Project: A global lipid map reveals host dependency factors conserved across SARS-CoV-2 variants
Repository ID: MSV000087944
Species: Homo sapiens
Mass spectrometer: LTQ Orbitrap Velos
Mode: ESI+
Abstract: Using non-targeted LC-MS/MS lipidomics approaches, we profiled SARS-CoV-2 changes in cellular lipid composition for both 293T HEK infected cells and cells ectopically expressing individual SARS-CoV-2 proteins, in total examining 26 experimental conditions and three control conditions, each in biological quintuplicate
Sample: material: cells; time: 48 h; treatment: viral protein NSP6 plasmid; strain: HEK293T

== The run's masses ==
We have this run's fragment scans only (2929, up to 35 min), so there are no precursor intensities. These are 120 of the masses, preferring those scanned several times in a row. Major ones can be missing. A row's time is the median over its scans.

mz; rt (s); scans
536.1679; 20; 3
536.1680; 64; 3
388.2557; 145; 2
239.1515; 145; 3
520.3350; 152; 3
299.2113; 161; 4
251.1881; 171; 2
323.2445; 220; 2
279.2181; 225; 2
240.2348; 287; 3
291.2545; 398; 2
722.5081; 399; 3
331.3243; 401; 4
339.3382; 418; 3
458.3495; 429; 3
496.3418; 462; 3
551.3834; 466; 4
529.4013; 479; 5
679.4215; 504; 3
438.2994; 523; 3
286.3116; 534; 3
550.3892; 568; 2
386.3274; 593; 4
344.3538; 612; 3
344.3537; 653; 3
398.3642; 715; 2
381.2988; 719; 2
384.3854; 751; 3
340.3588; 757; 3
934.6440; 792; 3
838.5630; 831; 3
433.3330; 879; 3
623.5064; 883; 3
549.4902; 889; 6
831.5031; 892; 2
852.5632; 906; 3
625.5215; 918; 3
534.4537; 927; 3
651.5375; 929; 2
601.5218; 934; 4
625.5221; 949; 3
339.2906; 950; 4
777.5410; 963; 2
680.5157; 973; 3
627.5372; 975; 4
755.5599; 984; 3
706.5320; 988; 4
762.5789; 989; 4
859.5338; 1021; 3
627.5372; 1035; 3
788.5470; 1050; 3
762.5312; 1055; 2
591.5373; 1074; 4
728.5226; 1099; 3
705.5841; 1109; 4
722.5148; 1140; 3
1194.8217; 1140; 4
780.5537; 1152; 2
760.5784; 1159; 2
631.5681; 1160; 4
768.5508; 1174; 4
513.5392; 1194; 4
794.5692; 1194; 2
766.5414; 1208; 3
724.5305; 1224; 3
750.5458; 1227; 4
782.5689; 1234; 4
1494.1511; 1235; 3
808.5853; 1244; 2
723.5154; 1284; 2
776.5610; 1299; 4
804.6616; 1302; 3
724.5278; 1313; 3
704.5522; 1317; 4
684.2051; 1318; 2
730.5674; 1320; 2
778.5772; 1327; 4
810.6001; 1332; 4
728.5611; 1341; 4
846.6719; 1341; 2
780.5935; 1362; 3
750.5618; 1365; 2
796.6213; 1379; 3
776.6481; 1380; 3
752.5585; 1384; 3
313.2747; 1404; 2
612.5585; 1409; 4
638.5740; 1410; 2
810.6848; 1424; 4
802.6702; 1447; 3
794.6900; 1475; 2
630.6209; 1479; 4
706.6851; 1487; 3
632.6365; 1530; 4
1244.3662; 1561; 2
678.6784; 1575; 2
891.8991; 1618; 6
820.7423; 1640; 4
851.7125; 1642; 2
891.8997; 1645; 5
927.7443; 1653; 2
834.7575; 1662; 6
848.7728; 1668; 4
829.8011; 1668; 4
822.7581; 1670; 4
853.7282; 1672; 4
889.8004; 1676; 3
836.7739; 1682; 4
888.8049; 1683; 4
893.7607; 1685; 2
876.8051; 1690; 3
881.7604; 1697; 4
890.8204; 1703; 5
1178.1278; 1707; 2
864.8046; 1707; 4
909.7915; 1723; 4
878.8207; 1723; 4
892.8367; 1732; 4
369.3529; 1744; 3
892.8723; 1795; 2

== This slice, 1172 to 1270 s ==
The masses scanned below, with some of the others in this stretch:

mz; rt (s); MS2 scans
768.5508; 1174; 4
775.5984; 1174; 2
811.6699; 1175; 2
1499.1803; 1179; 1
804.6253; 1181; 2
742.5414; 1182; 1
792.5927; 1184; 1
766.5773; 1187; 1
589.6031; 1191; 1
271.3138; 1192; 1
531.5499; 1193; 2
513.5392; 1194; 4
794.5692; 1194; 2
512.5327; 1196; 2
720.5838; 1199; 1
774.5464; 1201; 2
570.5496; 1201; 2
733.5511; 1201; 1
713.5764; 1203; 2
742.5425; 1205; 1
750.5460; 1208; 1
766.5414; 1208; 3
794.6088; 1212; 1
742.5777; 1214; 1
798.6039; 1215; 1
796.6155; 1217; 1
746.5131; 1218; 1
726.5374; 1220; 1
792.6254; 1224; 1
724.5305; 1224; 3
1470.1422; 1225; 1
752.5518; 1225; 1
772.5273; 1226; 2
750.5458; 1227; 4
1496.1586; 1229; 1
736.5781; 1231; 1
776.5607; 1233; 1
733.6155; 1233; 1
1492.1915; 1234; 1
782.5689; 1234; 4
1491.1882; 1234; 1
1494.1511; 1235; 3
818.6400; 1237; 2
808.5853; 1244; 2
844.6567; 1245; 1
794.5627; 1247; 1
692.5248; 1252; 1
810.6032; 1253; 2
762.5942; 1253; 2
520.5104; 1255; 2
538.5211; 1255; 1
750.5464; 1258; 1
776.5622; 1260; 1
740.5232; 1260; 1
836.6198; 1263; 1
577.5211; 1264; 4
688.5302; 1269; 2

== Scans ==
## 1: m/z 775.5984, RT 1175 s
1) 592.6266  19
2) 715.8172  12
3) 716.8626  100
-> Best ion formula, uncertain: C42H84N2O8P+. This scan alone may not settle the call. Much of the strong signal is not assigned to this ion.

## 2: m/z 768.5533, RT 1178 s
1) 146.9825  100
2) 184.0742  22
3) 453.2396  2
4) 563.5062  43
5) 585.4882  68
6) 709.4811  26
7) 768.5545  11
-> C41H80NNaO8P+; most likely C41H80NO8P as [M+Na]+. No structure assigned. Estimated probability 0.74. Likely class: Glycerophospholipids.
Annotated peaks:
- 146.9825 C2H5NaO4P+
- 563.5062 C36H67O4+
- 709.4811 C38H71NaO8P+ (loss of C3H9N)
- 768.5545 C41H80NNaO8P+ (precursor)

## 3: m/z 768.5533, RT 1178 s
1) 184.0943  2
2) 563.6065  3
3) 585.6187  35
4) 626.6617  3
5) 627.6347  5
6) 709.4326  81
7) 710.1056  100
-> Best ion formula, uncertain: C41H80NNaO8P+. This scan alone may not settle the call. Much of the strong signal is not assigned to this ion.

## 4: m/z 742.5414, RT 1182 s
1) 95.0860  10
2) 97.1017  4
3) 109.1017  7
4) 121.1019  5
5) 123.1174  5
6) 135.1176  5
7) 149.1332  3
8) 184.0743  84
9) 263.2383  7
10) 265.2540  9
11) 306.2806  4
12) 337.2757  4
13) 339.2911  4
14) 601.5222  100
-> The ion is C41H77NO8P+. Estimated probability 1.00. Likely class: Glycerophospholipids.
Annotated peaks:
- 95.0860 C7H11+
- 97.1017 C7H13+
- 109.1017 C8H13+
- 121.1019 C9H13+
- 123.1174 C9H15+
- 135.1176 C10H15+
- 184.0743 C5H15NO4P+
- 263.2383 C18H31O+
- 265.2540 C18H33O+
- 601.5222 C39H69O4+ (loss of C2H8NO4P)

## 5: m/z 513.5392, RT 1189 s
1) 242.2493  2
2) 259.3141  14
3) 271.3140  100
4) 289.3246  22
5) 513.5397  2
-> Reads as inorganic or metal-containing ion. This scan alone may not settle the call. Estimated probability 0.78.

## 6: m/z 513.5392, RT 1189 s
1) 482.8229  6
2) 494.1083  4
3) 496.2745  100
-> Reads as inorganic or metal-containing ion. This scan alone may not settle the call. Estimated probability 0.78.

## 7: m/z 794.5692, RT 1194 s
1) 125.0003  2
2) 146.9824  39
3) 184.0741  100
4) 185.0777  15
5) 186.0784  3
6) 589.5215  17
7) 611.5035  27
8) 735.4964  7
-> Best ion formula, uncertain: C43H82NNaO8P+. Estimated probability 0.67. Likely class: Glycerophospholipids.
Annotated peaks:
- 146.9824 C2H5NaO4P+
- 589.5215 C38H69O4+
- 735.4964 C40H73NaO8P+ (loss of C3H9N)

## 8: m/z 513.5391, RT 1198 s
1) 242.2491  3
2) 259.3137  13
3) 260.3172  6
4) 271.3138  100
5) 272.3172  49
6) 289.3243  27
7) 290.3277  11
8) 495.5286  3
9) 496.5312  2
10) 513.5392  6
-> Reads as inorganic or metal-containing ion. This scan alone may not settle the call. Estimated probability 0.78.

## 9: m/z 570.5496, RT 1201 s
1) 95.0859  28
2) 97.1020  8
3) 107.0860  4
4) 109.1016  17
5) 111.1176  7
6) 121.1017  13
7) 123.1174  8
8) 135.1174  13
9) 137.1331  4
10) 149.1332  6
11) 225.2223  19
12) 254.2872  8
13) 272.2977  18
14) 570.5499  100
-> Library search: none. Formula: undetermined. Low-mass fragments fit 149.1332 C11H17+, 137.1331 C10H17+, 135.1174 C10H15+, 123.1174 C9H15+, 121.1017 C9H13+, 111.1176 C8H15+, 109.1016 C8H13+, 107.0860 C8H11+, 97.1020 C7H13+, 95.0859 C7H11+.

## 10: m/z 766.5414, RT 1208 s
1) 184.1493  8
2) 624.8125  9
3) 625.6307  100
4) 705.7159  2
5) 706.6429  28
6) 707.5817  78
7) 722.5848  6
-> Best ion formula, uncertain: C43H77NO8P+. Much of the strong signal is not assigned to this ion.

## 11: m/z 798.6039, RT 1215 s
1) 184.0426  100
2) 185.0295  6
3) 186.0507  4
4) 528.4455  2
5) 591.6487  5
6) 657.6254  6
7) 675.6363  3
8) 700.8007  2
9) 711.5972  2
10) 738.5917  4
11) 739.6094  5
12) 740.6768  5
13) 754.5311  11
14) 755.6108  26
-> Best ion formula, uncertain: C45H85NO8P+.

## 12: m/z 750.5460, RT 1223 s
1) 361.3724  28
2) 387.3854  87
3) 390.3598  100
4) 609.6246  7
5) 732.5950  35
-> Probably PE 38:4, C43H78NO8P, as [M+H-H2O]+. Estimated probability 0.82.
Annotated peaks:
- 387.3854 C24H51O3+
- 390.3598 C22H48NO4+

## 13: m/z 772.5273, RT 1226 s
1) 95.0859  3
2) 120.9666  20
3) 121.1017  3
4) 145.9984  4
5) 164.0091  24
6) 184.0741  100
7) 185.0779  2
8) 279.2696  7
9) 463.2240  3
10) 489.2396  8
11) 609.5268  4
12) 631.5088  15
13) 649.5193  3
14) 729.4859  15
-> Best ion formula, uncertain: C43H76NNaO7P+. Estimated probability 0.76. Likely class: Glycerophospholipids.
Annotated peaks:
- 145.9984 C2H6NNaO3P+
- 164.0091 C2H8NNaO4P+
- 279.2696 C19H35O+
- 489.2396 C25H39NaO6P+
- 609.5268 C41H69O3+ (loss of C2H7NNaO4P)
- 631.5088 C41H68NaO3+ (loss of C2H8NO4P)
- 729.4859 C41H71NaO7P+ (loss of C2H5N)

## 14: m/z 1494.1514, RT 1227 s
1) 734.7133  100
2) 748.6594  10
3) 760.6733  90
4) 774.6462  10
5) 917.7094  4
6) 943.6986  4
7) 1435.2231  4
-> Best ion formula, uncertain: C80H164N2NaO16P2+. Another ion of the same compound would help confirm this. Much of the strong signal is not assigned to this ion.

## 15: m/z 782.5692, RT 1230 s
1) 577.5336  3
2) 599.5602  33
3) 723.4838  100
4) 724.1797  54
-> Best ion formula, uncertain: C42H82NNaO8P+.

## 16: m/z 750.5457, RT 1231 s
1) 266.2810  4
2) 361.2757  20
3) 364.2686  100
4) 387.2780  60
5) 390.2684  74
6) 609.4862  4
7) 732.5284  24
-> Best ion formula, uncertain: C43H77NO7P+. This scan alone may not settle the call.

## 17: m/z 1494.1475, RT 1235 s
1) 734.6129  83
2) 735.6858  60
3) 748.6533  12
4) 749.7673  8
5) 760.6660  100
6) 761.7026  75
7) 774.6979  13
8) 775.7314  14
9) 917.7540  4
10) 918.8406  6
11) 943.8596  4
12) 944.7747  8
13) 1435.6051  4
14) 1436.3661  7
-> Best ion formula, uncertain: C80H164N2NaO16P2+. Another ion of the same compound would help confirm this. Much of the strong signal is not assigned to this ion.

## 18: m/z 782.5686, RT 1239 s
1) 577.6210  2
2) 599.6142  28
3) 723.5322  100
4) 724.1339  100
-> Best ion formula, uncertain: C42H82NNaO8P+. This scan alone may not settle the call. Estimated probability 0.76.
Annotated peaks:
- 599.6142 C40H80NaO+ (loss of C2H2NO7P)
- 723.5322 C40H77NaO7P+ (loss of C2H5NO)

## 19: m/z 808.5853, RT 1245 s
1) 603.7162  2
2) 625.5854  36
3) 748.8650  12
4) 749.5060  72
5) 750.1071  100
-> Best ion formula, uncertain: C44H84NNaO8P+. Much of the strong signal is not assigned to this ion.

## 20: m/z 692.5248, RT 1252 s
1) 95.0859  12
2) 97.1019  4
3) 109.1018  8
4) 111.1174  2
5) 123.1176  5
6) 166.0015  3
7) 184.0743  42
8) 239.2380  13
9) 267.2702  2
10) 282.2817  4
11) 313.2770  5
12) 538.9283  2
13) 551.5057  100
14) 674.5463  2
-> The ion is C37H75NO8P+. Estimated probability 1.00. Likely class: Glycerophospholipids.
Annotated peaks:
- 95.0859 C7H11+
- 97.1019 C7H13+
- 109.1018 C8H13+
- 123.1176 C9H15+
- 184.0743 C5H15NO4P+
- 239.2380 C16H31O+
- 551.5057 C35H67O4+ (loss of C2H8NO4P)

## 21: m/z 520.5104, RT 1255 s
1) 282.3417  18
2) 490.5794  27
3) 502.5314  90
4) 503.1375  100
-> Best ion formula, uncertain: C34H66NO2+. Much of the strong signal is not assigned to this ion.

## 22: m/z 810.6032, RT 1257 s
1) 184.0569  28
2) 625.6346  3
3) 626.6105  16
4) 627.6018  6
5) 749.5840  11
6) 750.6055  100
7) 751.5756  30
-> Best ion formula, uncertain: C46H85NO8P+. This scan alone may not settle the call.

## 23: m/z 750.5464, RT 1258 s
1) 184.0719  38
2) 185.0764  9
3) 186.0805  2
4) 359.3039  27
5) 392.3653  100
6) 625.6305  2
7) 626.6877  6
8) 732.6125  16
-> Best ion formula, uncertain: C43H77NO7P+. Estimated probability 0.82.

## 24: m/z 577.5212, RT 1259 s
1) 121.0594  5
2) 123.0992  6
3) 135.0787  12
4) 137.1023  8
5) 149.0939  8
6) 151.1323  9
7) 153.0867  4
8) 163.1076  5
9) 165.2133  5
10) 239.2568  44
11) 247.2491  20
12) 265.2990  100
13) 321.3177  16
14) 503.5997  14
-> Best ion formula, uncertain: C37H69O4+. Much of the strong signal is not assigned to this ion.

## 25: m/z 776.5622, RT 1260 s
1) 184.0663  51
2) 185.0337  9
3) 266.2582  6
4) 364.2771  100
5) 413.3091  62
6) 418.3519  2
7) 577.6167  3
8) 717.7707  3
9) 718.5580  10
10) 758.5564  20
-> Best ion formula, uncertain: C45H79NO7P+. Estimated probability 0.70.
Annotated peaks:
- 413.3091 C30H39N+•
- 718.5580 C43H77NO5P+ (loss of C2H2O2)

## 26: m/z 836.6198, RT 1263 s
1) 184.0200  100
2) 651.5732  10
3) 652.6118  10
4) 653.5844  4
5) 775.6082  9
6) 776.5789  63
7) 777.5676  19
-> Best ion formula, uncertain: C48H87NO8P+. This scan alone may not settle the call.

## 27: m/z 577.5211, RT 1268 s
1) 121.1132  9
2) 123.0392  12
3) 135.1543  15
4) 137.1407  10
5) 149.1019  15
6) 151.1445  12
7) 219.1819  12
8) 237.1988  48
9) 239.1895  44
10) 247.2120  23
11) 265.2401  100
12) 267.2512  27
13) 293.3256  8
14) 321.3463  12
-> The ion is C37H69O4+. This scan alone may not settle the call. Much of the strong signal is not assigned to this ion.

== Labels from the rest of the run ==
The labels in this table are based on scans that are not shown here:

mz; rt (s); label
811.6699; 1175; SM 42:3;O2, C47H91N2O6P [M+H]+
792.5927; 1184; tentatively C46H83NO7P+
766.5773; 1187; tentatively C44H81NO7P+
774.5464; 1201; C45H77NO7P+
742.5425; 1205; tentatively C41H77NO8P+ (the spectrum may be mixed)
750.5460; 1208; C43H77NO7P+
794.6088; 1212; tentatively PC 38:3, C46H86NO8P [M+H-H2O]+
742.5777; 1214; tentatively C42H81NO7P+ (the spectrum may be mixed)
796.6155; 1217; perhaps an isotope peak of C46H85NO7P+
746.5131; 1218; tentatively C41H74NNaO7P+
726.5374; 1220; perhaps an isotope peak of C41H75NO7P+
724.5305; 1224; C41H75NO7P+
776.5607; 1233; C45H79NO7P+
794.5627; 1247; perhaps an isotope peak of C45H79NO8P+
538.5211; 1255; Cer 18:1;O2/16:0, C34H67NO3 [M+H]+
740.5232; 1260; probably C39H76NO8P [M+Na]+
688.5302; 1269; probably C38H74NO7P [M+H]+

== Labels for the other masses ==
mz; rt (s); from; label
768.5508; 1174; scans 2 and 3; probably C41H80NO8P [M+Na]+
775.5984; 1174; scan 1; tentatively C42H84N2O8P+ (the spectrum may be mixed)
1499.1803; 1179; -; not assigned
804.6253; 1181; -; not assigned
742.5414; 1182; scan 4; C41H77NO8P+
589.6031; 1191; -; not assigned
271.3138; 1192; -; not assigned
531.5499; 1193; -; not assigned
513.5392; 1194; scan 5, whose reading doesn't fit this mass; not assigned
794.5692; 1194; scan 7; tentatively C43H82NNaO8P+
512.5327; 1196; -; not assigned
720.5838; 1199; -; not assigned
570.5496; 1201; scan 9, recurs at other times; not assigned (perhaps background, or a peak's tail)
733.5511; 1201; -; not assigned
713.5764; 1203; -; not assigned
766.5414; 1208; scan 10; tentatively C43H77NO8P+ (the spectrum may be mixed)
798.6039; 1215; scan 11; tentatively C45H85NO8P+
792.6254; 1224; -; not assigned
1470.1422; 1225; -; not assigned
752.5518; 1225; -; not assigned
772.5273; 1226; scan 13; tentatively C43H76NNaO7P+
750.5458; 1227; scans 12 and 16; likely PE 38:4, C43H78NO8P [M+H-H2O]+
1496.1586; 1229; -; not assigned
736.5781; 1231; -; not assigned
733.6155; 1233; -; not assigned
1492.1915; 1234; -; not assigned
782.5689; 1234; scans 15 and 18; tentatively C42H82NNaO8P+
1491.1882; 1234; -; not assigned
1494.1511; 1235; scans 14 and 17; tentatively C80H164N2NaO16P2+ (the spectrum may be mixed)
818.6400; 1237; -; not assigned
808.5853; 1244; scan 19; tentatively C44H84NNaO8P+ (the spectrum may be mixed)
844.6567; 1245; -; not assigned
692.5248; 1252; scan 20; C37H75NO8P+
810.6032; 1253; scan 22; tentatively C46H85NO8P+
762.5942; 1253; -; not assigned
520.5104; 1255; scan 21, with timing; probably [M+H-H2O]+ of the molecule that gives 538.5211 (Cer 18:1;O2/16:0)
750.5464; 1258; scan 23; tentatively C43H77NO7P+
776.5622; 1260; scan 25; tentatively C45H79NO7P+
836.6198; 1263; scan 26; tentatively C48H87NO8P+
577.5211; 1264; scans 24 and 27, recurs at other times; tentatively C37H69O4+ (the spectrum may be mixed) (perhaps background, or a peak's tail)

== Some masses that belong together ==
- At 1255 s, 2 masses probably come from one molecule, Cer 18:1;O2/16:0 (C34H67NO3): 538.5211 [M+H]+ and 520.5104 [M+H-H2O]+.